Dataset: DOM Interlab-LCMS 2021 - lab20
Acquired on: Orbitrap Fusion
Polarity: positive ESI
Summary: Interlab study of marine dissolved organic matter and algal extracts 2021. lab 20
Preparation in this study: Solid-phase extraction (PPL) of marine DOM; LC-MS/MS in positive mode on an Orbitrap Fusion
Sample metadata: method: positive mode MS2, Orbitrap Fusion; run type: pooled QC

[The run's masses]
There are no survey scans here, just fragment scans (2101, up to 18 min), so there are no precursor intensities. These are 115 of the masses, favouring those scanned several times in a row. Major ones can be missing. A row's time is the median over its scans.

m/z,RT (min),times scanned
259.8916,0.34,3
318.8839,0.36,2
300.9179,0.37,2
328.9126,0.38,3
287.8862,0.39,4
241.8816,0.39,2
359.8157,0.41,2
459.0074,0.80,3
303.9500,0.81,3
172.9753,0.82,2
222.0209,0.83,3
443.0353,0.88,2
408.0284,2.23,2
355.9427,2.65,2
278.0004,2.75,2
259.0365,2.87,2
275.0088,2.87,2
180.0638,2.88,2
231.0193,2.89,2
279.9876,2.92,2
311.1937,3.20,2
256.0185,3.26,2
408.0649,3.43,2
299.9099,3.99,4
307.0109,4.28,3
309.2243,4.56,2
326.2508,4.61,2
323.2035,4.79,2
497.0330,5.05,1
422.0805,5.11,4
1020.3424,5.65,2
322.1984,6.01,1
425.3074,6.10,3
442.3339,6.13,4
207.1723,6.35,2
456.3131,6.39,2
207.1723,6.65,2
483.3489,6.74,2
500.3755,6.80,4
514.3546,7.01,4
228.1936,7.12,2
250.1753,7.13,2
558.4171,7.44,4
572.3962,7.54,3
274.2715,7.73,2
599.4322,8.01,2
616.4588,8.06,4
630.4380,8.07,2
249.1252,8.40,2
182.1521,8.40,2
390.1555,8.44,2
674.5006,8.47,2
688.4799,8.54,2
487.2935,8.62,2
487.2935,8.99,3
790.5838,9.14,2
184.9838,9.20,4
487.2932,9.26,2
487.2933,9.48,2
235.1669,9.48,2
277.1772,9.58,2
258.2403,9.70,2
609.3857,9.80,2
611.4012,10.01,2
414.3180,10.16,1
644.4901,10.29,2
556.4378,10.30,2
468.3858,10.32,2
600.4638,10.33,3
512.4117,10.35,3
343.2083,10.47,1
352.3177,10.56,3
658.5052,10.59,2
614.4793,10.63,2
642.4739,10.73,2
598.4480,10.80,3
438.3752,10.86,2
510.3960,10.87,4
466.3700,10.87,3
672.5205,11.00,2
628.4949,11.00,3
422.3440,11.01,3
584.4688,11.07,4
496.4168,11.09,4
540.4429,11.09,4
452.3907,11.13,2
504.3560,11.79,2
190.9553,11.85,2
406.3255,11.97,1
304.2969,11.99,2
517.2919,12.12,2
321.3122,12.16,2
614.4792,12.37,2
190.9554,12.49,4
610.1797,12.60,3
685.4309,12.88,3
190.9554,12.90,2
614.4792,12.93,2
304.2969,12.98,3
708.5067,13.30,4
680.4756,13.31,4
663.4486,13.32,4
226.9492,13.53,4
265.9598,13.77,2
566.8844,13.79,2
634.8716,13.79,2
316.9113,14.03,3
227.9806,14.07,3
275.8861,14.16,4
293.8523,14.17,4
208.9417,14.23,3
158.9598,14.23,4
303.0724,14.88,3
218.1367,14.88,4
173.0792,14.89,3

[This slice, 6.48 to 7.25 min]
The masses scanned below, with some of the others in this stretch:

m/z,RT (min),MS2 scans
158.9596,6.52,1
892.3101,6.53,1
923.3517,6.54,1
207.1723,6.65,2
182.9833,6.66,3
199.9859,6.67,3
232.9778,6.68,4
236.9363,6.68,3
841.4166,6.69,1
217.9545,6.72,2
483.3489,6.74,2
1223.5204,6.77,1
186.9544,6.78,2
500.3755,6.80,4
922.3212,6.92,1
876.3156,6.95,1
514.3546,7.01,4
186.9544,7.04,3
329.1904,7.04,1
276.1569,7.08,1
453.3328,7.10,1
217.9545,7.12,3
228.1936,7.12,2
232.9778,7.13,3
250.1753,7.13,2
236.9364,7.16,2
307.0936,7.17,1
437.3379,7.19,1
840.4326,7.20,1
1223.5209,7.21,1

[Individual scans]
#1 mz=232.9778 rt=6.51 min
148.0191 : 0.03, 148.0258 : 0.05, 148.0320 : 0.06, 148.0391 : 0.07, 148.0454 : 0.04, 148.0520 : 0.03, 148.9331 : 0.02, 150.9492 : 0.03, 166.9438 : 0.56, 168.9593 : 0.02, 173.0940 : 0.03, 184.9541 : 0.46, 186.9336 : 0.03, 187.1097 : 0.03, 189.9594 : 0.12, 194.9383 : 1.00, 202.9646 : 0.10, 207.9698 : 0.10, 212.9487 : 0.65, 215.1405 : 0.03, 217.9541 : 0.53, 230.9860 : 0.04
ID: Likely inorganic or metal-containing ion.

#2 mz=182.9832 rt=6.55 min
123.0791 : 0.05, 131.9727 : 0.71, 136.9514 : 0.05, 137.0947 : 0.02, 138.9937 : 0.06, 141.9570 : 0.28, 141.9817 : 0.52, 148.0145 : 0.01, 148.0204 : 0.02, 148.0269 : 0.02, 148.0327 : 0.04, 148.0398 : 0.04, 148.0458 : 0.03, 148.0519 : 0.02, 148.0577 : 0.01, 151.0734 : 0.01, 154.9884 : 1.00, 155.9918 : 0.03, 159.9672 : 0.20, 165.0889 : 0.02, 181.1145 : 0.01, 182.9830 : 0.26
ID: Likely inorganic or metal-containing ion.

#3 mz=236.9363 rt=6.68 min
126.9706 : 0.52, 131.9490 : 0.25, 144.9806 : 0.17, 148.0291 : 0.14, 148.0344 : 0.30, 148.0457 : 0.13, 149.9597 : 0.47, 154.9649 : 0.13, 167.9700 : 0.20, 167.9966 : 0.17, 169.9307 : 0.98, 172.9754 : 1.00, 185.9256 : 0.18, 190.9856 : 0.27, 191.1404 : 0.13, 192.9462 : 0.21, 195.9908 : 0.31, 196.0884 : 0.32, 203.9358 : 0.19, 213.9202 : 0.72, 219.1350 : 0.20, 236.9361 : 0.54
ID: Likely inorganic or metal-containing ion.

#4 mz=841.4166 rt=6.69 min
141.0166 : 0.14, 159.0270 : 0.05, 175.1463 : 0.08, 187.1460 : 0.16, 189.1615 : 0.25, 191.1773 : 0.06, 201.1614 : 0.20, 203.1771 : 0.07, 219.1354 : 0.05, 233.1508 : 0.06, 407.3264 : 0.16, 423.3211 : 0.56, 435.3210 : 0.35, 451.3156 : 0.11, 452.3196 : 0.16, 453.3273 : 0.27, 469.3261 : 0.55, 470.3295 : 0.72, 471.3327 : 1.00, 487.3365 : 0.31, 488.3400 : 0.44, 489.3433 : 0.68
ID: No confident formula. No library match.

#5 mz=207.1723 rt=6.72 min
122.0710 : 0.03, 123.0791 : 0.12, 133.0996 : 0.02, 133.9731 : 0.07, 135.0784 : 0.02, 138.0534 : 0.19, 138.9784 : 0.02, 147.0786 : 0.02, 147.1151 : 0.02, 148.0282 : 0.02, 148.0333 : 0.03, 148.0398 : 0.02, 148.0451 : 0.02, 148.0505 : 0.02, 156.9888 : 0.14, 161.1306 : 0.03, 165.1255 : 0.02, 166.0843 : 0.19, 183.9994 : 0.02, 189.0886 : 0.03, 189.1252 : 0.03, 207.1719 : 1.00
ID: Best ion formula, uncertain: C14H23O+.

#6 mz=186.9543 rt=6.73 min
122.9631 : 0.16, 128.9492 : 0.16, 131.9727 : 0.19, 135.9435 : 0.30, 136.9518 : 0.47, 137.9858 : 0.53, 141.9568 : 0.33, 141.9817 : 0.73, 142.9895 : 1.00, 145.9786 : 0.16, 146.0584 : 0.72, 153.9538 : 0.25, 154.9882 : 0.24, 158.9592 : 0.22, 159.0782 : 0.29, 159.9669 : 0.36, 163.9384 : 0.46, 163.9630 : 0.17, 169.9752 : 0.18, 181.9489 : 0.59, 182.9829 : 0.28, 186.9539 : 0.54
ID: Likely inorganic or metal-containing ion.

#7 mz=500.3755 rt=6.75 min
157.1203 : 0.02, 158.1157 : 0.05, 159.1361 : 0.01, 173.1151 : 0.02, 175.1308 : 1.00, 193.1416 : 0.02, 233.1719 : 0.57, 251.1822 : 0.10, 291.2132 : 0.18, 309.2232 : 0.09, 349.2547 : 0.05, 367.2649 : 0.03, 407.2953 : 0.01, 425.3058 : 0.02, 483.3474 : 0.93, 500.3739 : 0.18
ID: Tentatively PPG (8), CC(O)COC(C)COC(C)COC(C)COC(C)COC(C)COC(C)COC(C)CO or a related isomer (C24H50O9, [M+NH4]+).
Possible structures for C24H50O9 [M+NH4]+ (probability): PPG (8), CC(O)COC(C)COC(C)COC(C)COC(C)COC(C)COC(C)COC(C)CO, p=32% | OCCCOCCCOCCCOCCCOCCCOCCCOCCCOCCCO, p=16% | other, p=52%
Fragment ions: 158.1157: C8H16NO2+ | 175.1308: C9H19O3+ | 233.1719: C12H25O4+ | 251.1822: C12H27O5+ | 309.2232: C15H33O6+ | 483.3474: C24H51O9+ | 500.3739: C24H54NO9+ precursor

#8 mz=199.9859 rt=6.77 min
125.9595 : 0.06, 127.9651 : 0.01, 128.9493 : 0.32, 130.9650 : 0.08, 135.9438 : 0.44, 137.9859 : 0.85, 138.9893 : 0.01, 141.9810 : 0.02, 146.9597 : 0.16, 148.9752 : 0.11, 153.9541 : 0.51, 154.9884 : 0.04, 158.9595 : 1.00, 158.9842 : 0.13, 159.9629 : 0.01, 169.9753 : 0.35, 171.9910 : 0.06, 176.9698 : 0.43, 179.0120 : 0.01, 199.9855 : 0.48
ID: Likely inorganic or metal-containing ion.

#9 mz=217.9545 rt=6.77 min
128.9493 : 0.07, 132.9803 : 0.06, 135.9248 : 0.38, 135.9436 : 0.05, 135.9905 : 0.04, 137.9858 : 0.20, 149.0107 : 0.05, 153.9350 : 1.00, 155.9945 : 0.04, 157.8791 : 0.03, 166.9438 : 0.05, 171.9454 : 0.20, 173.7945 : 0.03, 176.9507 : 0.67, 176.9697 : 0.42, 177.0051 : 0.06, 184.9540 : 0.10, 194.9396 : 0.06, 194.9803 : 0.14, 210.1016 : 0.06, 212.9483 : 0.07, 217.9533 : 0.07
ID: Likely inorganic or metal-containing ion.

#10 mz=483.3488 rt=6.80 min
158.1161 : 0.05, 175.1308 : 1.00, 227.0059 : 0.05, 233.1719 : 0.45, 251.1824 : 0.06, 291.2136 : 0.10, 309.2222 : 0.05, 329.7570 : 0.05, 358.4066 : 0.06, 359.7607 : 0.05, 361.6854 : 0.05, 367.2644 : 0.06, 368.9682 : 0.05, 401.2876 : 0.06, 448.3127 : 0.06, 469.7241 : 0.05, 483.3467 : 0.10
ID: Comes out with scan 7, and the two masses fit one molecule, C24H50O9, as [M+NH4]+ there and [M+H]+ here. [M+H]+ of C24H50O9; probably PPG (8), CC(O)COC(C)COC(C)COC(C)COC(C)COC(C)COC(C)COC(C)CO or a near isomer. Class: Organooxygen compounds.
Possible structures for C24H50O9 [M+H]+ (probability): PPG (8), CC(O)COC(C)COC(C)COC(C)COC(C)COC(C)COC(C)COC(C)CO, p=38% | OCCCOCCCOCCCOCCCOCCCOCCCOCCCOCCCO, p=3% | other, p=59%
Fragment ions: 175.1308: C9H19O3+ | 233.1719: C12H25O4+ | 251.1824: C12H27O5+ | 291.2136: C15H31O5+ | 367.2644: C18H39O7+ | 483.3467: C24H51O9+ precursor

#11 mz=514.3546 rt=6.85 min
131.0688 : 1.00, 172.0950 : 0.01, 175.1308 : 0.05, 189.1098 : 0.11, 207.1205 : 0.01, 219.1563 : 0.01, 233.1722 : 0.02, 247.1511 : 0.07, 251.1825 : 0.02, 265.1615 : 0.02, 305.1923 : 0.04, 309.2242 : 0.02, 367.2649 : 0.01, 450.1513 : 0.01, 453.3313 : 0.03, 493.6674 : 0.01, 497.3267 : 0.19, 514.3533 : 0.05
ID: Best ion formula, uncertain: C24H52NO10+.
Possible structures for C24H48O10 [M+NH4]+ (probability): CC(O)COC(C)COC(C)COC(C)COC(C)COC(C)COC(C)COC(C)C(=O)O (in silico), p=12% | other, p=88%
Fragment ions: 131.0688: C6H11O3+ | 175.1308: C9H19O3+ | 189.1098: C9H17O4+ | 247.1511: C12H23O5+ | 497.3267: C24H49O10+ | 514.3533: C24H52NO10+ precursor

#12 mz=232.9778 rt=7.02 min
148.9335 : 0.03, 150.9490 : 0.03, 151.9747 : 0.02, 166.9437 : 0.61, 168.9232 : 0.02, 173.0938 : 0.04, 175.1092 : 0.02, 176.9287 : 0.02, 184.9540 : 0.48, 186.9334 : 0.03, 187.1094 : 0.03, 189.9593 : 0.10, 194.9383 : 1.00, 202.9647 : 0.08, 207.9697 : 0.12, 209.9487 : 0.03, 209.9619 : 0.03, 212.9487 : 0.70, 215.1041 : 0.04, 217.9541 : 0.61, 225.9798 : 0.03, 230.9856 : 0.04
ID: Likely inorganic or metal-containing ion.

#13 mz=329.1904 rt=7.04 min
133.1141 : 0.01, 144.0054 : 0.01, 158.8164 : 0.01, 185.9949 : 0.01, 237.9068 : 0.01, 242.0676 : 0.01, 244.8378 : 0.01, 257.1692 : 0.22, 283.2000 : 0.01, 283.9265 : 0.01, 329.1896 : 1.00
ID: Best ion formula, uncertain: C15H30NaO6+.
Fragment ions: 257.1692: C12H26NaO4+ | 329.1896: C15H30NaO6+ precursor

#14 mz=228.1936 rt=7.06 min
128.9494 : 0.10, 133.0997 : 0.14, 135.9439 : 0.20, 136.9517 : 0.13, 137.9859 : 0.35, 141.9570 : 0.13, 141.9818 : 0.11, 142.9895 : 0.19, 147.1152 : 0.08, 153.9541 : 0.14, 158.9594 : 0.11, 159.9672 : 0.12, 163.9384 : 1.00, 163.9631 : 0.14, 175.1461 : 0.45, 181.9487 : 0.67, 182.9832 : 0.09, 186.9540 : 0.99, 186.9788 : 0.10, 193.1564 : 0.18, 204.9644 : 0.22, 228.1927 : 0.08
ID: Best ion formula, uncertain: C13H26NO2+. Much of the strong signal is not assigned to this ion.

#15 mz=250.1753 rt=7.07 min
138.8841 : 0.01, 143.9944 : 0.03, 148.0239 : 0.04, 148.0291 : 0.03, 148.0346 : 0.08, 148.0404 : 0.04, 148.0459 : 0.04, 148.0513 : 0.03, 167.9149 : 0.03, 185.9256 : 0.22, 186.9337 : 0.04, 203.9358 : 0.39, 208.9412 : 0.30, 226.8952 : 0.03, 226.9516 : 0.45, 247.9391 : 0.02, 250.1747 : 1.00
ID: Best ion formula, uncertain: C13H25NNaO2+. Another ion of the same compound would help confirm this. Much of the strong signal is not assigned to this ion.

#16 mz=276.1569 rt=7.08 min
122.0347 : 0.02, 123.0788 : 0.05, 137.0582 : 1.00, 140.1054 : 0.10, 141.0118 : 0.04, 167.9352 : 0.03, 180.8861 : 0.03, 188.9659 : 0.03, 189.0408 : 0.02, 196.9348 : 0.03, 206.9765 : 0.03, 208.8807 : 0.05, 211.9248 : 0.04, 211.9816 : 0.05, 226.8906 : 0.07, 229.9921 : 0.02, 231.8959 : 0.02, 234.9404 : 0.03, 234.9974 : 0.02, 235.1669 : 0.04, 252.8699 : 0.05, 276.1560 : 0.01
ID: Formula candidates: C16H22NO3+, score 0.28. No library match.

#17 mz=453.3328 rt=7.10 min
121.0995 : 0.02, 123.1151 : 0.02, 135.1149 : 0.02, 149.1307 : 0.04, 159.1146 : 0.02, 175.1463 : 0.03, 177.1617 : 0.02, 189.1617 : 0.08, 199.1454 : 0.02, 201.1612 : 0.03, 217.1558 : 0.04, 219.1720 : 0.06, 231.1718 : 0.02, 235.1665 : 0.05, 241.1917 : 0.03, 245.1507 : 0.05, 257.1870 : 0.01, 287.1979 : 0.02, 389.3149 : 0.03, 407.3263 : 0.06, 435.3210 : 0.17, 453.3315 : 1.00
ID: Composition C30H45O3+; not identified further.
Fragment ions: 121.0995: C9H13+ | 123.1151: C9H15+ | 135.1149: C10H15+ | 149.1307: C11H17+ | 159.1146: C12H15+ | 175.1463: C13H19+ | 177.1617: C13H21+ | 189.1617: C14H21+ | 199.1454: C15H19+ | 201.1612: C15H21+ | 217.1558: C15H21O+ | 219.1720: C15H23O+ | 231.1718: C16H23O+ | 235.1665: C15H23O2+ | 241.1917: C18H25+ | 245.1507: C16H21O2+ | 257.1870: C18H25O+ | 287.1979: C19H27O2+ | 389.3149: C29H41+ | 407.3263: C29H43O+ | 435.3210: C30H43O2+ | 453.3315: C30H45O3+ precursor

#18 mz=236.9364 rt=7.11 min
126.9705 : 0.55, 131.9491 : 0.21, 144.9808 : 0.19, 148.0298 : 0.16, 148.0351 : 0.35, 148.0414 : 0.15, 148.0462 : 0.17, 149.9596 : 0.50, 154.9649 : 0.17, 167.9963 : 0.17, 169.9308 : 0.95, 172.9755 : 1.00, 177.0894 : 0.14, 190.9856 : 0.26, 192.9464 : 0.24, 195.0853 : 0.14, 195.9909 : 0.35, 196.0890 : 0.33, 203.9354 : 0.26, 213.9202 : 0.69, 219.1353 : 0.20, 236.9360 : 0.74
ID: Likely inorganic or metal-containing ion.

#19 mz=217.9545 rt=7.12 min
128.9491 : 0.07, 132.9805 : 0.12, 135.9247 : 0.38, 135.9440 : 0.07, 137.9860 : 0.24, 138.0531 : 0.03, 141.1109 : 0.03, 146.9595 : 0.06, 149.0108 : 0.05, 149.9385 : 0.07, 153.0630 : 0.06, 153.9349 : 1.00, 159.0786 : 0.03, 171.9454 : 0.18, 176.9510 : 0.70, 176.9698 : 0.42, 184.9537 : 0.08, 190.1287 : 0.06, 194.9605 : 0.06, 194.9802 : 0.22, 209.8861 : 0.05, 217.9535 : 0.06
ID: Likely inorganic or metal-containing ion.

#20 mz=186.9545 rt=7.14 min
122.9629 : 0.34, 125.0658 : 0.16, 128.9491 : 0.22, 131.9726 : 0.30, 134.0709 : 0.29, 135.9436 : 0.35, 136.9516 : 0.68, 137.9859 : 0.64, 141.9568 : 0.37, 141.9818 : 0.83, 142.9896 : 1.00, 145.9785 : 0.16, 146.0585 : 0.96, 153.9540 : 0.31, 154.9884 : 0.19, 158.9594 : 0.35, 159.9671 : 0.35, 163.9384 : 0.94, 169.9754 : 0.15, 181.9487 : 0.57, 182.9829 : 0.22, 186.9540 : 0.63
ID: Likely inorganic or metal-containing ion.

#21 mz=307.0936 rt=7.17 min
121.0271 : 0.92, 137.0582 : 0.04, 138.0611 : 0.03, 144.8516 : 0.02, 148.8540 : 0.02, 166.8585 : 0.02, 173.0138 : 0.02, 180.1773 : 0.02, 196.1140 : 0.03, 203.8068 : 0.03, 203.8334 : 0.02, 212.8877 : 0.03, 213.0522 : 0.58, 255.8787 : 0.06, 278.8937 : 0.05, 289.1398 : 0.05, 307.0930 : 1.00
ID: C19H15O4+; most likely C19H14O4 as [M+H]+. No structure assigned.
Possible structures for C19H14O4 [M+H]+ (probability): O=C(c1ccc(O)cc1)c1ccc(O)cc1-c1ccc(O)cc1, p=13% | other, p=87%
Fragment ions: 121.0271: C7H5O2+ | 137.0582: C8H9O2+ | 213.0522: C13H9O3+ | 307.0930: C19H15O4+ precursor

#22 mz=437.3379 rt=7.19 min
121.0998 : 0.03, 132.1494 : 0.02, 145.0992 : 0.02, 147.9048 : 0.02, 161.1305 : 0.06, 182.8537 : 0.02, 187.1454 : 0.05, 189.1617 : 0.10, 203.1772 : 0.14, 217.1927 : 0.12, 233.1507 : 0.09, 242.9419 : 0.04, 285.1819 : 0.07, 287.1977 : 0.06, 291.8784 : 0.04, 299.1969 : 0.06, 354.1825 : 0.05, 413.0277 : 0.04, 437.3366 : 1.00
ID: Best ion formula, uncertain: C30H45O2+.
Possible structures for C30H48O4 [M+H-2H2O]+ (probability): Maslinic acid, CC1(C)CCC2(C(=O)O)CCC3(C)C(=CCC4C5(C)CC(O)C(O)C(C)(C)C5CCC43C)C2C1, p=19% | other, p=81%
Fragment ions: 121.0998: C9H13+ | 145.0992: C11H13+ | 161.1305: C12H17+ | 187.1454: C14H19+ | 189.1617: C14H21+ | 203.1772: C15H23+ | 217.1927: C16H25+ | 233.1507: C15H21O2+ | 285.1819: C19H25O2+ | 287.1977: C19H27O2+ | 299.1969: C20H27O2+ | 437.3366: C30H45O2+ precursor

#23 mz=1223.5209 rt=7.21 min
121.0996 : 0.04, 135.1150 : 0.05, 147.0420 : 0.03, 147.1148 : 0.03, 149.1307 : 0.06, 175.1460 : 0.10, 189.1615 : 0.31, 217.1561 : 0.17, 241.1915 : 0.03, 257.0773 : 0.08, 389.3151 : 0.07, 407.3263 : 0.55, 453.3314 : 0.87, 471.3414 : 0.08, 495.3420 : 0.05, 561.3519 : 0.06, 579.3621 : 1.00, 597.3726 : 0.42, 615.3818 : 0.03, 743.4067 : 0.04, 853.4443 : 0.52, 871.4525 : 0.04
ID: No confident formula. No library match.

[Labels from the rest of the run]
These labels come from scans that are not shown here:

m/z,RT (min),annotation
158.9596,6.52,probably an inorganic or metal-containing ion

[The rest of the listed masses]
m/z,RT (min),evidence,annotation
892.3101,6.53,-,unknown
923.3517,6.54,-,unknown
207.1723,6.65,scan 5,tentatively C14H23O+
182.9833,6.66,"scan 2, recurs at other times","probably an inorganic or metal-containing ion (perhaps background, or a peak's tail)"
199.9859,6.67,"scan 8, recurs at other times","probably an inorganic or metal-containing ion (perhaps background, or a peak's tail)"
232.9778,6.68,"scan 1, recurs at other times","probably an inorganic or metal-containing ion (perhaps background, or a peak's tail)"
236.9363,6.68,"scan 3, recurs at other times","probably an inorganic or metal-containing ion (perhaps background, or a peak's tail)"
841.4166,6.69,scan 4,unknown
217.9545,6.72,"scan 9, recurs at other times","probably an inorganic or metal-containing ion (perhaps background, or a peak's tail)"
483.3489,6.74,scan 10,"likely PPG (8) or an isomer, C24H50O9 [M+H]+, usually a lab contaminant"
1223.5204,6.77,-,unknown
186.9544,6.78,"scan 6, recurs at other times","probably an inorganic or metal-containing ion (perhaps background, or a peak's tail)"
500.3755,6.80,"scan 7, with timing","probably [M+NH4]+ of the molecule that gives 483.3489 (likely PPG (8) or an isomer), usually a lab contaminant"
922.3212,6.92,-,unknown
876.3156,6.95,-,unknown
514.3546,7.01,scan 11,tentatively C24H52NO10+
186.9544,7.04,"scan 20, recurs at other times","probably an inorganic or metal-containing ion (perhaps background, or a peak's tail)"
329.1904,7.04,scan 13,tentatively C15H30NaO6+
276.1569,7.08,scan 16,unknown
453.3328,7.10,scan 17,C30H45O3+
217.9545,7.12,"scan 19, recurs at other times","probably an inorganic or metal-containing ion (perhaps background, or a peak's tail)"
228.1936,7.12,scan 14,tentatively C13H26NO2+ (the spectrum may be mixed)
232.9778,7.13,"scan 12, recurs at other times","probably an inorganic or metal-containing ion (perhaps background, or a peak's tail)"
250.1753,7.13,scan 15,tentatively C13H25NNaO2+ (the spectrum may be mixed)
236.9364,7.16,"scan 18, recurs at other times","probably an inorganic or metal-containing ion (perhaps background, or a peak's tail)"
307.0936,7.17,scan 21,probably C19H14O4 [M+H]+
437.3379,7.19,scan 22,tentatively C30H45O2+
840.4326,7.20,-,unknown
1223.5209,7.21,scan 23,unknown

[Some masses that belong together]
- At 6.74 min, 2 masses probably come from one molecule, likely PPG (8) or an isomer (C24H50O9), usually a lab contaminant: 483.3489 [M+H]+ and 500.3755 [M+NH4]+.